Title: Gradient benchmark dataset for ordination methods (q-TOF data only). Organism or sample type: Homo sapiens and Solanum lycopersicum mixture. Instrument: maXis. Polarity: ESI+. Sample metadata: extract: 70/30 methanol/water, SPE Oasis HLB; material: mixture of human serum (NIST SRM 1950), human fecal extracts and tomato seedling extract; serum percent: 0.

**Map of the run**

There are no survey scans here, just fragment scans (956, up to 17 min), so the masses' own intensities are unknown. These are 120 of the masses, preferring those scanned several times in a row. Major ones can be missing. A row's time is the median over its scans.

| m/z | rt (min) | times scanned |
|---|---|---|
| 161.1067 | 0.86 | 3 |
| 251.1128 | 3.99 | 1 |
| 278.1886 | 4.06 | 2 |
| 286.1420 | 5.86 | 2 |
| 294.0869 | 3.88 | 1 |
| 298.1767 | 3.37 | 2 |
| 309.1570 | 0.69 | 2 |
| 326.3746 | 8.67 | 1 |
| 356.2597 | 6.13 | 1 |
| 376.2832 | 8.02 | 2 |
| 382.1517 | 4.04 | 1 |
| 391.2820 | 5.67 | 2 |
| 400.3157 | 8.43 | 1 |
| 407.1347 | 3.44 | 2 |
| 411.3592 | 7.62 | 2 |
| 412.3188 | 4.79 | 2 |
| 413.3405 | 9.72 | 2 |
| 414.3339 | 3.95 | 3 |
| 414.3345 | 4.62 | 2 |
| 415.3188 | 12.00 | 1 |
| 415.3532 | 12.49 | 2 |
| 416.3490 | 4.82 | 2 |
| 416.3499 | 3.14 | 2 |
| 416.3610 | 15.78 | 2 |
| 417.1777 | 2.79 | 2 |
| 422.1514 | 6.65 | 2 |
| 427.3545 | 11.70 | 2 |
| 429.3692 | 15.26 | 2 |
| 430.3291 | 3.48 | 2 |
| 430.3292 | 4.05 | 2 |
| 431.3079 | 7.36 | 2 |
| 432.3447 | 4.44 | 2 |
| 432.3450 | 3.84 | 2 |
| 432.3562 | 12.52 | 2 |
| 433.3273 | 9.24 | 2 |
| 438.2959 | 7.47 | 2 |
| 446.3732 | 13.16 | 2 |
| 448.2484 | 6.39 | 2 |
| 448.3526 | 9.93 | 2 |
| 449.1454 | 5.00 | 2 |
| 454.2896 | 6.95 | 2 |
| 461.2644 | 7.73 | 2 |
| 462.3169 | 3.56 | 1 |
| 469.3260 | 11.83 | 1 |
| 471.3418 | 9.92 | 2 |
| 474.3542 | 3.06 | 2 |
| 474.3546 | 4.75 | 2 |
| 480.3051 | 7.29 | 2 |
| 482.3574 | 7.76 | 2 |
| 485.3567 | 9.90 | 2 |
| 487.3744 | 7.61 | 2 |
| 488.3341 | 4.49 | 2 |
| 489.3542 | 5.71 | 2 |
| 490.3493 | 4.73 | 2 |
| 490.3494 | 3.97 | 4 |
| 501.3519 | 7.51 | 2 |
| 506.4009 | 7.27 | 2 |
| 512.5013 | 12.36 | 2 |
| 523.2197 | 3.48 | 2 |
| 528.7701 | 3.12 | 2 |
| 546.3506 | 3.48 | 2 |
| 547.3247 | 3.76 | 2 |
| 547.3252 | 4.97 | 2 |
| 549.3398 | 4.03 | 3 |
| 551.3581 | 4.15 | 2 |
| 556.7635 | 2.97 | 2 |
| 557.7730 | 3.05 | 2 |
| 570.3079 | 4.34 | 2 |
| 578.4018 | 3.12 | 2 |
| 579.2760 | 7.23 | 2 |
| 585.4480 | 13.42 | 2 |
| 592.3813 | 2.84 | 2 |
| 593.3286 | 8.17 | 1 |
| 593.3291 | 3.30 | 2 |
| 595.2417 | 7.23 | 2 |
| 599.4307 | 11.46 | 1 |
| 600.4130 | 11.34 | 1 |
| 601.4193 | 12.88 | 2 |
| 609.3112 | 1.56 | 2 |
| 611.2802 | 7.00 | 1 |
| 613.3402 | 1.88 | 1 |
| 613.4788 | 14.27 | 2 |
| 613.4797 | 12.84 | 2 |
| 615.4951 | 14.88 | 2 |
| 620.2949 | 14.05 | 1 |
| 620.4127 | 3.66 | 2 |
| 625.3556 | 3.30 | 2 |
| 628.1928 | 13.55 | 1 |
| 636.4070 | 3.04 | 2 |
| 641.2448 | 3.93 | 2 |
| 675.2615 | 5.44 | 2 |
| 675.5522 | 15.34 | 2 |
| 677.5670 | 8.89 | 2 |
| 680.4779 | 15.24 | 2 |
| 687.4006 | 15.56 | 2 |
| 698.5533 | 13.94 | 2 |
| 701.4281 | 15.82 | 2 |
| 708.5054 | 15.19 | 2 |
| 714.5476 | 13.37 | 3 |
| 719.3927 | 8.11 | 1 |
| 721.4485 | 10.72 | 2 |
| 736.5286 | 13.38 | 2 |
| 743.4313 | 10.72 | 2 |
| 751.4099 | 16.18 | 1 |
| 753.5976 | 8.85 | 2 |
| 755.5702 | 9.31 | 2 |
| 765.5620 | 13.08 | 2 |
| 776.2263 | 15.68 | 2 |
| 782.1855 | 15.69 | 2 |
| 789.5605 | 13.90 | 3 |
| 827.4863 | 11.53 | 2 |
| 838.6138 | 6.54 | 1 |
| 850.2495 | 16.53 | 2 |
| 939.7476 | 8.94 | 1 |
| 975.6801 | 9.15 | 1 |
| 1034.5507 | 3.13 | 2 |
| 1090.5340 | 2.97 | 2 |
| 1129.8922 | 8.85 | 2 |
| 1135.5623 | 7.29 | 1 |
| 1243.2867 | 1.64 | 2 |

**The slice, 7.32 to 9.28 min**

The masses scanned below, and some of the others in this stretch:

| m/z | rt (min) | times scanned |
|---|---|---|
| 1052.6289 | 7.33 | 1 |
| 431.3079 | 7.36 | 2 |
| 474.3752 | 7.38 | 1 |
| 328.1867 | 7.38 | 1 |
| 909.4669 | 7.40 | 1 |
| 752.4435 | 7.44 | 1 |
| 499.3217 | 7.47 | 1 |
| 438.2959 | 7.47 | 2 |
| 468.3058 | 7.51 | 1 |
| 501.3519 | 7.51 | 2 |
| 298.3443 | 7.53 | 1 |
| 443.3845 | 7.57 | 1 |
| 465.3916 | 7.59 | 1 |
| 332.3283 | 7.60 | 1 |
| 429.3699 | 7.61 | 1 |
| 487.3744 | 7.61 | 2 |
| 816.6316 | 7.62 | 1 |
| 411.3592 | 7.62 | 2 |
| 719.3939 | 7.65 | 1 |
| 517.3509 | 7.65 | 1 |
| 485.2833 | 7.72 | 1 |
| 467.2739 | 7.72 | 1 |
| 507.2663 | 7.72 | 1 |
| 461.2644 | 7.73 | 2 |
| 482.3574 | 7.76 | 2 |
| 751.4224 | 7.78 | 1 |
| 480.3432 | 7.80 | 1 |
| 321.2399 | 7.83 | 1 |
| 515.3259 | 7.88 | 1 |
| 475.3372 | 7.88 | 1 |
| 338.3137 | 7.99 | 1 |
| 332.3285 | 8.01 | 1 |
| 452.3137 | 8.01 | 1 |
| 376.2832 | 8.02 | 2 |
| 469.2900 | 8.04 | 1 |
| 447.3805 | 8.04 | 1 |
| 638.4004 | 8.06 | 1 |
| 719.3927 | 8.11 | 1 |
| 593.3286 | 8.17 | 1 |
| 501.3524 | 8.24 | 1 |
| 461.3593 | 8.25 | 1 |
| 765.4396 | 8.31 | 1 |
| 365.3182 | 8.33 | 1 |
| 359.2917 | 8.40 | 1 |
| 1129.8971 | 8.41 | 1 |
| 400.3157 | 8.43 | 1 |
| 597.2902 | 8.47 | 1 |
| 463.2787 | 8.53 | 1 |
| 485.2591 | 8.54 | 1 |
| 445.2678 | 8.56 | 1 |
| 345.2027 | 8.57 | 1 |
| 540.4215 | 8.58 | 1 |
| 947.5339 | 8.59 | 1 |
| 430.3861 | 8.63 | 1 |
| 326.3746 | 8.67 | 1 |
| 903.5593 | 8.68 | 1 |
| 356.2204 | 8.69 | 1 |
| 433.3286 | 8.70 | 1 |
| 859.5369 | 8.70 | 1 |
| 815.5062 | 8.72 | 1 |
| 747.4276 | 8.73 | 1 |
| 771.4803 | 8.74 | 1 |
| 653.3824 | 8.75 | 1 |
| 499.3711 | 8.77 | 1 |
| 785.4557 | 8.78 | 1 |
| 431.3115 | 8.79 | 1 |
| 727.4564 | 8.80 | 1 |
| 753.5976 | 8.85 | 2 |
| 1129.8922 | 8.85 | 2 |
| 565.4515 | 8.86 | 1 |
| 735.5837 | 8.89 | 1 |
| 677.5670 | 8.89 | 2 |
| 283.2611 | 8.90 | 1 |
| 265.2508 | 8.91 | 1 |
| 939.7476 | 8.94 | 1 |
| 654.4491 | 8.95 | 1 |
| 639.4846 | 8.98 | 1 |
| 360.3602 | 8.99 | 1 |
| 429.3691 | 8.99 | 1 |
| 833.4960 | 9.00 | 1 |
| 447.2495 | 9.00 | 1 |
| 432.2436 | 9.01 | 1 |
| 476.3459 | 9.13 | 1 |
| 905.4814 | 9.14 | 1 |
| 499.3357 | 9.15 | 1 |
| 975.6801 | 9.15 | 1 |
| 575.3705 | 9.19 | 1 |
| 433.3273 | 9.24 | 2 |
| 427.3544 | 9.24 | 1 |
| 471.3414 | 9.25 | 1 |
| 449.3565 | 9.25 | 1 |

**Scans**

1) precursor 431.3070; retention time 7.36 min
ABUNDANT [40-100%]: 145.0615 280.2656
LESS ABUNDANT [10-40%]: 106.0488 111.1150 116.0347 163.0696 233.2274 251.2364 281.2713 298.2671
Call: Fragments with one fitting formula: 116.0347 C4H6NO3+. Formula: undetermined. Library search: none.

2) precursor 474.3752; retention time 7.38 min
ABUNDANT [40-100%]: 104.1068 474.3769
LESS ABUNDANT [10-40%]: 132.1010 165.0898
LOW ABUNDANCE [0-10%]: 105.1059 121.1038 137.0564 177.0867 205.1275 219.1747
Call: Best ion formula, uncertain: C26H52NO6+. This scan alone may not settle the call.

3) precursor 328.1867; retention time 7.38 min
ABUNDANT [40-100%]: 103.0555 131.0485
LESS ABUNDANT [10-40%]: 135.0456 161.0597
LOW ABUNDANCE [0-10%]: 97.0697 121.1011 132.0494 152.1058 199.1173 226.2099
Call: Best ion formula, uncertain: C20H26NO3+. This scan alone may not settle the call.

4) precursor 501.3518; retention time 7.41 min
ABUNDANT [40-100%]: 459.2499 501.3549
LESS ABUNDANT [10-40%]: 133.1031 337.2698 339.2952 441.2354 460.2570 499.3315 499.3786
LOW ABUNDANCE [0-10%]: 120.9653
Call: Best ion formula, uncertain: C29H50NaO5+. Another ion of the same compound would help confirm this.

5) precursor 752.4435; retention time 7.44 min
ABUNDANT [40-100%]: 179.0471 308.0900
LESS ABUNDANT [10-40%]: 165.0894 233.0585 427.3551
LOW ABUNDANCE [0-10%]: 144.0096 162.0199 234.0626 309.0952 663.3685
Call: Ion C39H66N3O9S+, likely [M+H]+ of C39H65N3O9S; structure open.

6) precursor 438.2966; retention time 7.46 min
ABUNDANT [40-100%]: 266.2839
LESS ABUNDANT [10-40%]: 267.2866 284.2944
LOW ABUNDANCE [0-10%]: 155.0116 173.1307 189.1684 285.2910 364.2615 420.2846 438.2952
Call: Formula candidates: C21H45NO6P+ 0.61. If right, neutral C21H44NO6P, [M+H]+. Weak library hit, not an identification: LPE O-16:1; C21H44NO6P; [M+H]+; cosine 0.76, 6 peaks.

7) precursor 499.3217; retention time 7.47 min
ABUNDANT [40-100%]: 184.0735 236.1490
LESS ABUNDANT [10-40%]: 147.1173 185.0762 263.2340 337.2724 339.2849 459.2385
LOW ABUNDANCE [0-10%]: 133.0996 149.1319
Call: Mass differences fit C6H10O5 to 337.2724. Fragments with one fitting formula: 149.1319 C11H17+, 147.1173 C11H15+. Formula: undetermined. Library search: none.

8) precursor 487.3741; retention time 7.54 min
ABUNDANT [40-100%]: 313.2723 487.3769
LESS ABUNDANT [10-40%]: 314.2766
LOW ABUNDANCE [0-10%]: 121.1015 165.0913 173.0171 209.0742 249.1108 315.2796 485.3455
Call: Best ion formula, uncertain: C29H52NaO4+. Another ion of the same compound would help confirm this.

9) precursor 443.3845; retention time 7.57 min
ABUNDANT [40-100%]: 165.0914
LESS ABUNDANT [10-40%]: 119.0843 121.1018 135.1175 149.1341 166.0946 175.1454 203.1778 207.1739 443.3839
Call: Ion formula C30H51O2+; adduct and structure open.
Structure candidates, most likely first:
Betulin, C=C(C)C1CCC2(CO)CCC3(C)C(CCC4C5(C)CCC(O)C(C)(C)C5CCC43C)C12 as [M+H]+ (0.16)
3-epi-glochidiol, C=C(C)C1CCC2(C)CCC3(C)C(CCC4C5(C)C(O)CC(O)C(C)(C)C5CCC43C)C12 as [M+H]+ (0.12)
C=C(C)C1CCC2(C)CCC3(CO)C(CCC4C5(C)CCC(O)C(C)(C)C5CCC43C)C12 as [M+H]+ (0.04)
CC(=CCCC1(C)CCc2c(C)c(O)c(C)c(C)c2O1)CC(C)CC(C)CCCC(C)C as [M+H]+ (0.04)
Protopanaxadiol, CC(C)=CCCC(C)(O)C1CCC2(C)C1C(O)CC1C3(C)CCC(O)C(C)(C)C3CCC12C as [M+H-H2O]+ (0.03)
none of these (0.61)

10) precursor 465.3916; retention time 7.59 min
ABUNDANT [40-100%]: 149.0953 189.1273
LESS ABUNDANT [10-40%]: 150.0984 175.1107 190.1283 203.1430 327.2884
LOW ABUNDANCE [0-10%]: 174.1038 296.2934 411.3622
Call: Ion C29H53O4+, likely [M+H]+ of C29H52O4; structure open.

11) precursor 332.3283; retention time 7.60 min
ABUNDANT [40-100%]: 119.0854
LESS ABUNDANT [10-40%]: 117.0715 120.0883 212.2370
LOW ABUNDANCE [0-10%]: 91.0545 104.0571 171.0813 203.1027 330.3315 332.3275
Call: Tentatively dodecyl-[(4-ethylphenyl)methyl]-dimethylazanium, CCCCCCCCCCCC[N+](C)(C)Cc1ccc(CC)cc1 or a related isomer (C23H42N, [M]+). This scan alone may not settle the call.

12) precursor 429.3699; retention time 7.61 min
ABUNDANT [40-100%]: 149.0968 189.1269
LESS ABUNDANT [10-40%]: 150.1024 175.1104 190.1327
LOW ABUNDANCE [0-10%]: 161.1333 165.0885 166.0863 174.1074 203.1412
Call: Elutes with scan 10, and together they fit one molecule, C29H52O4, as [M+H]+ there and [M+H-2H2O]+ here. So this ion is probably C29H49O2+.

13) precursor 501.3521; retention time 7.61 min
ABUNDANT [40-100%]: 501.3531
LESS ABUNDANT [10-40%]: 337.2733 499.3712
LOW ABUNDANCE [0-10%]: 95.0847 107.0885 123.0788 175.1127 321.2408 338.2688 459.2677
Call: Ion formula C29H50NaO5+; adduct and structure open. Another ion of the same compound would help confirm this.

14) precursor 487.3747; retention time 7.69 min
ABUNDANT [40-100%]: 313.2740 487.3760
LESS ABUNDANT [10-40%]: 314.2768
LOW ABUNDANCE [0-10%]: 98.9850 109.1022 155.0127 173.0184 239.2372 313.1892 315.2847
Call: Appears at about the same time as scan 10, and together they fit one molecule, C29H52O4, as [M+H]+ there and [M+Na]+ here. Without that clue: Formula candidates: C31H51O4+ 0.54. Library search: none.

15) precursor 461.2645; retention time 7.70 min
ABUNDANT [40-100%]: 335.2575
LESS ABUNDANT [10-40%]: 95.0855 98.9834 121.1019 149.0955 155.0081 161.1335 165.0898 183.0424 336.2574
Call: Tentatively CCC=CCC=CCC=CCCCCCCCC(=O)OCC(O)COP(=O)(O)OCC or a related isomer (C23H41O7P, [M+H]+). This scan alone may not settle the call.
Structure candidates for C23H41O7P [M+H]+, most likely first:
CCC=CCC=CCC=CCCCCCCCC(=O)OCC(O)COP(=O)(O)OCC (0.36)
CCC=CCC=CCC=CCCCCCCCC(=O)OC(CO)COP(=O)(O)OCC (in silico) (0.03)
none of these (0.61)

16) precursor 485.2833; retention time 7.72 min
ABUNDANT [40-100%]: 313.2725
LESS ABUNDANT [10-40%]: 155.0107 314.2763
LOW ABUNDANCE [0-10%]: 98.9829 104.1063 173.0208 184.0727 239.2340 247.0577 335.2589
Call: [M+H]+ of LPG 16:0, C22H45O9P; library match, given at the level the spectrum supports.

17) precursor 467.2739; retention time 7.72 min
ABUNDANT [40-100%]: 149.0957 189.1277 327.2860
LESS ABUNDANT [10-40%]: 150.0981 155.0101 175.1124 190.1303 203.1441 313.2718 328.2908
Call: A weak lead: LPG 16:0, C22H45O9P, [M+H-H2O]+. Another ion of the same compound would help confirm this.

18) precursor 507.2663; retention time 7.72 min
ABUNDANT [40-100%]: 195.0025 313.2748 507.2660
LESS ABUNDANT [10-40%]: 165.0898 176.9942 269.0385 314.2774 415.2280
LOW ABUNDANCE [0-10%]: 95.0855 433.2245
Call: Appears at about the same time as scan 16, and together they fit one molecule, C22H45O9P, as [M+H]+ there and [M+Na]+ here. Likely the lipid LPG 16:0 (C22H45O9P, [M+Na]+). This scan alone may not settle the call.

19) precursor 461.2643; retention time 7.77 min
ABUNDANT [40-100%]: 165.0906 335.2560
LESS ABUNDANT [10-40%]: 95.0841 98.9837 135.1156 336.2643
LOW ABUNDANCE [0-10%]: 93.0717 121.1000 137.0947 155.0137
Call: Tentatively CCC=CCC=CCC=CCCCCCCCC(=O)OCC(O)COP(=O)(O)OCC or a related isomer (C23H41O7P, [M+H]+). Likely class: Glycerophospholipids. This scan alone may not settle the call.
Structure candidates for C23H41O7P [M+H]+, most likely first:
CCC=CCC=CCC=CCCCCCCCC(=O)OCC(O)COP(=O)(O)OCC (0.36)
CCC=CCC=CCC=CCCCCCCCC(=O)OC(CO)COP(=O)(O)OCC (in silico) (0.03)
none of these (0.61)

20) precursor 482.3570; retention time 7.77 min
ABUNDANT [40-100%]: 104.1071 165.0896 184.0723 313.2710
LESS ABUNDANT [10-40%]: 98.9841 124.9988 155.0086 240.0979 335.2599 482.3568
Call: A weak lead: PC O-16:0, C24H52NO6P, [M+H]+.

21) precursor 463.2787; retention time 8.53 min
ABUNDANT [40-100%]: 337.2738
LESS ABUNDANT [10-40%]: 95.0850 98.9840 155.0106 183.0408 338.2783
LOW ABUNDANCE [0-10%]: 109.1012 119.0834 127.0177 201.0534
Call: Tentatively CCCCCC=CCC=CCCCCCCCC(=O)OCC(O)COP(=O)(O)OCC or a related isomer (C23H43O7P, [M+H]+). Likely class: Glycerophospholipids.
Structure candidates for C23H43O7P [M+H]+, most likely first:
CCCCCC=CCC=CCCCCCCCC(=O)OCC(O)COP(=O)(O)OCC (0.33)
CCCCCC=CCC=CCCCCCCCC(=O)OC(CO)COP(=O)(O)OCC (in silico) (0.05)
none of these (0.62)

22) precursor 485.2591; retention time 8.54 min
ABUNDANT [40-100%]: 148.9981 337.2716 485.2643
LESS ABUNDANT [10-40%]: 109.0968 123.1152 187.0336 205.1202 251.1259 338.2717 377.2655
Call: Elutes with scan 21, and the two masses fit one molecule, C23H43O7P, as [M+H]+ there and [M+Na]+ here. The ion is then C23H43NaO7P+.

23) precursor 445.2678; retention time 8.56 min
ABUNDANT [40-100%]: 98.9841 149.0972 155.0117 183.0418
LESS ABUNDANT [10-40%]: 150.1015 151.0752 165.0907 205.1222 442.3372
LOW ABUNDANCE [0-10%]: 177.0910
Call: Ion formula C23H42O6P+; adduct and structure open. Another ion of the same compound would help confirm this.

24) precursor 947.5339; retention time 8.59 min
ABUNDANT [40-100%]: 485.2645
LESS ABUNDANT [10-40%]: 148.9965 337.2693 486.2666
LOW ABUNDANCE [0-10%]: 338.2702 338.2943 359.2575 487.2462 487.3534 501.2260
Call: Appears at about the same time as scan 21, and the two masses fit one molecule, C23H43O7P, as [M+H]+ there and [2M+Na]+ here. That would make the ion C46H86NaO14P2+.

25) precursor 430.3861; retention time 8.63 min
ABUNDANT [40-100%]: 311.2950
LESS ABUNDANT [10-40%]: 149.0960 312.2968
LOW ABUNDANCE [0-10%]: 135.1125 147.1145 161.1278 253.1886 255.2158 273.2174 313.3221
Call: Best ion formula, uncertain: C25H52NO4+.

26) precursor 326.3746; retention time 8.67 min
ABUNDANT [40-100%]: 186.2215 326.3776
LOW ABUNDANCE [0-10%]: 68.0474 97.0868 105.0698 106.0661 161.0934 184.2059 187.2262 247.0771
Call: Tentatively Didecyl-dimethylammonium, CCCCCCCCCC[N+](C)(C)CCCCCCCCCC or a related isomer (C22H48N, [M]+). Likely class: Organonitrogen compounds.

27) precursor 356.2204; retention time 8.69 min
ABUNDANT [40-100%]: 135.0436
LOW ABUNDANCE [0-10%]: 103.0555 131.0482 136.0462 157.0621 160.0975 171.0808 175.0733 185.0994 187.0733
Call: Best ion formula, uncertain: C22H30NO3+. Likely class: Benzodioxoles.

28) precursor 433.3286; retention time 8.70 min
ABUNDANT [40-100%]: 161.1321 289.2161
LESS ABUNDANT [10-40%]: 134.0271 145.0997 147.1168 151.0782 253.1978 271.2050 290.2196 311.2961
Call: Fragments with one fitting formula: 161.1321 C12H17+, 147.1168 C11H15+. Formula candidates: C27H45O4+ 0.44. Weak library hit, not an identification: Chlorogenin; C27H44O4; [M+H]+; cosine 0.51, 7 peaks.

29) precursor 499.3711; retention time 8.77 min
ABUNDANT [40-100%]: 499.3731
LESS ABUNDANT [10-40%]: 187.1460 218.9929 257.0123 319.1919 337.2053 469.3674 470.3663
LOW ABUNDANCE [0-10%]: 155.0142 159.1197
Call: Formula: undetermined. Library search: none.

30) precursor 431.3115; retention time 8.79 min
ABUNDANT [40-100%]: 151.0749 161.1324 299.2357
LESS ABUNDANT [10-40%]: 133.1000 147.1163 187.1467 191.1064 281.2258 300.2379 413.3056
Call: Likely Hecogenin, CC1CCC2(OC1)OC1CC3C4CCC5CC(O)CCC5(C)C4CC(=O)C3(C)C1C2C or a close isomer (C27H42O4, [M+H]+).
Structure candidates for C27H42O4 [M+H]+, most likely first:
Hecogenin, CC1CCC2(OC1)OC1CC3C4CCC5CC(O)CCC5(C)C4CC(=O)C3(C)C1C2C (0.14)
CC1CCC2(OC1)OC1C(O)C3C4CCC5CCCCC5(C)C4CC(=O)C3(C)C1C2C (0.03)
none of these (0.83)

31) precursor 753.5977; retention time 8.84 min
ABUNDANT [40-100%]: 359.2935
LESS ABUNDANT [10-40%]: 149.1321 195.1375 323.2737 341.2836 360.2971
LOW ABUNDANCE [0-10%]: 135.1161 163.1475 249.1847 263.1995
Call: Ion formula C48H81O6+; adduct and structure open.

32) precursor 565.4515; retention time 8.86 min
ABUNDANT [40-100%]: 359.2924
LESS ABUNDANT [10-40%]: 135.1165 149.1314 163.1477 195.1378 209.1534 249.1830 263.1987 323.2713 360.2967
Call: Fragments with one fitting formula: 163.1477 C12H19+, 149.1314 C11H17+, 135.1165 C10H15+. Formula: undetermined. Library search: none.

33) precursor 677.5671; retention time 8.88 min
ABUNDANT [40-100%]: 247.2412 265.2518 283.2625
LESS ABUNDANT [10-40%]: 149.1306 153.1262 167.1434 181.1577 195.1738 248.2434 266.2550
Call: Fragments with one fitting formula: 167.1434 C11H19O+. Formula candidates: C42H77O6+ 0.76. If right, neutral C42H76O6, [M+H]+. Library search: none.

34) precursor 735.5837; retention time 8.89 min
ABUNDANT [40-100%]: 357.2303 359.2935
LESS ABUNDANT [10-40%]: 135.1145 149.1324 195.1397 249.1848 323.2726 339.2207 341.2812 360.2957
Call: Best ion formula, uncertain: C48H79O5+. This scan alone may not settle the call.

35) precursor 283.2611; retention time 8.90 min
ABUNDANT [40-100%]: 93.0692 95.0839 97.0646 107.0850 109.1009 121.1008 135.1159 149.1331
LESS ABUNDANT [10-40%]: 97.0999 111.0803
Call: Ion C18H35O2+, likely [M+H]+ of C18H34O2; structure open. Likely class: Fatty Acyls.

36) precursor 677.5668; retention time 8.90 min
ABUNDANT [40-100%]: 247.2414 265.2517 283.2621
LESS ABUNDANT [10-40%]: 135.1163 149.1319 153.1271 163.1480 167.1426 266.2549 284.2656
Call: Fragments with one fitting formula: 163.1480 C12H19+, 153.1271 C10H17O+, 149.1319 C11H17+, 135.1163 C10H15+. Formula candidates: C42H77O6+ 0.78. If right, neutral C42H76O6, [M+H]+. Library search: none.

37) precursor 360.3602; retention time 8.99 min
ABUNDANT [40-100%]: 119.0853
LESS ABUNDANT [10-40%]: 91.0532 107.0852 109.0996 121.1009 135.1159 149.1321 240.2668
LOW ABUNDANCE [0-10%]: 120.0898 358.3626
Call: Ion formula C25H46N+; adduct and structure open.

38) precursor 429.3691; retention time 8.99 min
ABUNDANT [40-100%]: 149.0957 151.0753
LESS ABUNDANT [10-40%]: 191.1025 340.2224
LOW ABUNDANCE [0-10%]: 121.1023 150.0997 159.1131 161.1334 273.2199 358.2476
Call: Best ion formula, uncertain: C29H49O2+.

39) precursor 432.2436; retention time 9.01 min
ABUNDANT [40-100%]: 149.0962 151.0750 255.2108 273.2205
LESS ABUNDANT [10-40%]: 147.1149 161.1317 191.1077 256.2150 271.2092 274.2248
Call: Fragments with one fitting formula: 161.1317 C12H17+, 149.0962 C10H13O+. Formula: undetermined. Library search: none.

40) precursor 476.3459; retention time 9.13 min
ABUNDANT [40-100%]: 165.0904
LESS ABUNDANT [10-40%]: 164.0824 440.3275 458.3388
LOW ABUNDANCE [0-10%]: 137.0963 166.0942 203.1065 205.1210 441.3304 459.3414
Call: Mass differences fit H2O to 458.3388, 2 H2O to 440.3275. Formula candidates: C27H46N3O4+ 0.22. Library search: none.

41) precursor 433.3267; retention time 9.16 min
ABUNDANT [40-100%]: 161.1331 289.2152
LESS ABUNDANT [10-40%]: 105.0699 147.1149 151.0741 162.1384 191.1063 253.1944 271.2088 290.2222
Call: Ion C27H45O4+, likely [M+H]+ of C27H44O4; structure open. This scan alone may not settle the call.

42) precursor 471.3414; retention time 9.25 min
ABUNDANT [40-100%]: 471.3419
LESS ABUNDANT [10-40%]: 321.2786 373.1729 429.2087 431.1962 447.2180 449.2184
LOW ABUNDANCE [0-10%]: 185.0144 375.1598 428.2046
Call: Ion formula C28H48NaO4+; adduct and structure open. Another ion of the same compound would help confirm this.

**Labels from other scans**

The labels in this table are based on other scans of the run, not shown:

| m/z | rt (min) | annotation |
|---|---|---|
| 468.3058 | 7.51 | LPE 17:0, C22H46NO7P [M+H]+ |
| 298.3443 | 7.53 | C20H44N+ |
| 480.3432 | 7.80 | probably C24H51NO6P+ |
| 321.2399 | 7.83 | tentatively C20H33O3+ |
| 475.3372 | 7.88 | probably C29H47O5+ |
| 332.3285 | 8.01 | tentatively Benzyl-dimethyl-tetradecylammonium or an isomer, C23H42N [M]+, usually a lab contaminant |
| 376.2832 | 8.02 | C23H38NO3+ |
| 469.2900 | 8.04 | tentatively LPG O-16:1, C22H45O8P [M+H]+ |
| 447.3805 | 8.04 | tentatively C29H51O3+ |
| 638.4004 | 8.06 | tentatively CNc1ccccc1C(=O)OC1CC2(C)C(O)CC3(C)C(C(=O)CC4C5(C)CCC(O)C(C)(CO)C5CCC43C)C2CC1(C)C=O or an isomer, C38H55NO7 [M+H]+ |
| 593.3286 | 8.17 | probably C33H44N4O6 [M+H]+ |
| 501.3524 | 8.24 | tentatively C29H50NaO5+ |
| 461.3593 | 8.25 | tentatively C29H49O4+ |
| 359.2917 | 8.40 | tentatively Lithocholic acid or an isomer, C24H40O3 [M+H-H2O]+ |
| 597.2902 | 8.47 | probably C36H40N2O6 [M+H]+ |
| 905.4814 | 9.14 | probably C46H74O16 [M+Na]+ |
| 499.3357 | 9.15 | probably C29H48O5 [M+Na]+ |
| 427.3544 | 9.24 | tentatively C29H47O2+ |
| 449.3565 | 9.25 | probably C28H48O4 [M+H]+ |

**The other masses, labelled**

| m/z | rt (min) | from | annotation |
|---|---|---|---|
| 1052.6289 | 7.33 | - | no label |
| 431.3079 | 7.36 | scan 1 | no label |
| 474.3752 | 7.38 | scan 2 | tentatively C26H52NO6+ |
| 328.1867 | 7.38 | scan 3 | tentatively C20H26NO3+ |
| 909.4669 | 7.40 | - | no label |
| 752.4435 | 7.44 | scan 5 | probably C39H65N3O9S [M+H]+ |
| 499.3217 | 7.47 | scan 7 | no label |
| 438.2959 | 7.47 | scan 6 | no label |
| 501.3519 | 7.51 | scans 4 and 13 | tentatively C29H50NaO5+ |
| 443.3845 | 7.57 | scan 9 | C30H51O2+ |
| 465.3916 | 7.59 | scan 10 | probably C29H52O4 [M+H]+ |
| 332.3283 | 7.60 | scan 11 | tentatively dodecyl-[(4-ethylphenyl)methyl]-dimethylazanium or an isomer, C23H42N [M]+, usually a lab contaminant |
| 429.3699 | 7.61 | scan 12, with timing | probably [M+H-2H2O]+ of the molecule that gives 465.3916 (C29H52O4) |
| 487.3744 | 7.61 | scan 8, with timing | probably [M+Na]+ of the molecule that gives 465.3916 (C29H52O4) |
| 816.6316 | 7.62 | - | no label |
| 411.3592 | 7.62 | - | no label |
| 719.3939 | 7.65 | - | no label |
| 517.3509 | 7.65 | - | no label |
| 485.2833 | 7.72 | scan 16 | putatively LPG 16:0, C22H45O9P [M+H]+ |
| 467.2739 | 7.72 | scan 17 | tentatively LPG 16:0, C22H45O9P [M+H-H2O]+ |
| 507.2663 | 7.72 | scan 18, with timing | probably [M+Na]+ of the molecule that gives 485.2833 (putatively LPG 16:0) |
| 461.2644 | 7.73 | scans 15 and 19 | tentatively CCC=CCC=CCC=CCCCCCCCC(=O)OCC(O)COP(=O)(O)OCC or an isomer, C23H41O7P [M+H]+ |
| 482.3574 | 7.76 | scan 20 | tentatively PC O-16:0, C24H52NO6P [M+H]+ |
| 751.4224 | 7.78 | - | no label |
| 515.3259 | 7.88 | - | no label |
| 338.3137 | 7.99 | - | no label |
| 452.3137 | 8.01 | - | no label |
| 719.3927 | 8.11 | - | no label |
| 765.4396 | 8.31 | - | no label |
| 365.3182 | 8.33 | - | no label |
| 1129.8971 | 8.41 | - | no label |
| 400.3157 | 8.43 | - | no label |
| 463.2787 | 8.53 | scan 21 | tentatively CCCCCC=CCC=CCCCCCCCC(=O)OCC(O)COP(=O)(O)OCC or an isomer, C23H43O7P [M+H]+ |
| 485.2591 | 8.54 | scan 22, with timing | probably [M+Na]+ of the molecule that gives 463.2787 (tentatively CCCCCC=CCC=CCCCCCCCC(=O)OCC(O)COP(=O)(O)OCC or an isomer) |
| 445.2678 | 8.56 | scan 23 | probably C23H42O6P+ |
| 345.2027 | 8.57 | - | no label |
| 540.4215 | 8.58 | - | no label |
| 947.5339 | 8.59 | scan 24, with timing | probably [2M+Na]+ of the molecule that gives 463.2787 (tentatively CCCCCC=CCC=CCCCCCCCC(=O)OCC(O)COP(=O)(O)OCC or an isomer) |
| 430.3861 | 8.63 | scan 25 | tentatively C25H52NO4+ |
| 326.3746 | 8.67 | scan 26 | tentatively Didecyl-dimethylammonium or an isomer, C22H48N [M]+, usually a lab contaminant |
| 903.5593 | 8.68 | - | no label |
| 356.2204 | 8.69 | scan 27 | tentatively C22H30NO3+ |
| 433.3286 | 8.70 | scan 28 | no label |
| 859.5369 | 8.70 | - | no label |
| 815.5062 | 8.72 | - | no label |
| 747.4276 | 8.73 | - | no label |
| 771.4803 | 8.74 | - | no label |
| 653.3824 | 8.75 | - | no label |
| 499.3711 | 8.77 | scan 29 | no label |
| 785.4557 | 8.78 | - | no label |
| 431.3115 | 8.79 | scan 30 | likely Hecogenin or an isomer, C27H42O4 [M+H]+ |
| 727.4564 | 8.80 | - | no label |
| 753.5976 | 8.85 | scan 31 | C48H81O6+ |
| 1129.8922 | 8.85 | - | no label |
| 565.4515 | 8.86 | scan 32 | no label |
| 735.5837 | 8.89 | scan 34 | tentatively C48H79O5+ |
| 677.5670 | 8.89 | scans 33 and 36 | no label |
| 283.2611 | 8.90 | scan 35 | probably C18H34O2 [M+H]+ |
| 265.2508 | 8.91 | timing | probably [M+H-H2O]+ of the molecule that gives 283.2611 (C18H34O2) |
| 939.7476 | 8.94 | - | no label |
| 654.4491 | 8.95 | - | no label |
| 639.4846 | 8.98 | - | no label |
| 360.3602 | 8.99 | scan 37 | C25H46N+ |
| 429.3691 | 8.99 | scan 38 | tentatively C29H49O2+ |
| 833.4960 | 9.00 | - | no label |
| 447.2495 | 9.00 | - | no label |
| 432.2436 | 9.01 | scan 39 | no label |
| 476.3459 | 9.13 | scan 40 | no label |
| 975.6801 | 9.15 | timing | probably [2M+Na]+ of the molecule that gives 499.3357 (C29H48O5) |
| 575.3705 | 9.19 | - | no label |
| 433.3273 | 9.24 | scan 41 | probably C27H44O4 [M+H]+ |
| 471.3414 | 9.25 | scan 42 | probably C28H48NaO4+ |

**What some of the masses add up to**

- At 7.59 min, 3 masses probably come from one molecule, C29H52O4: 465.3916 [M+H]+, 487.3744 [M+Na]+ and 429.3699 [M+H-2H2O]+.
- At 7.72 min, 2 masses probably come from one molecule, putatively LPG 16:0 (C22H45O9P): 485.2833 [M+H]+ and 507.2663 [M+Na]+.
- At 8.53 min, 3 masses probably come from one molecule, tentatively CCCCCC=CCC=CCCCCCCCC(=O)OCC(O)COP(=O)(O)OCC or an isomer (C23H43O7P): 463.2787 [M+H]+, 485.2591 [M+Na]+ and 947.5339 [2M+Na]+.
- At 8.90 min, 2 masses probably come from one molecule, C18H34O2: 283.2611 [M+H]+ and 265.2508 [M+H-H2O]+.
- At 9.15 min, 2 masses probably come from one molecule, C29H48O5: 499.3357 [M+Na]+ and 975.6801 [2M+Na]+.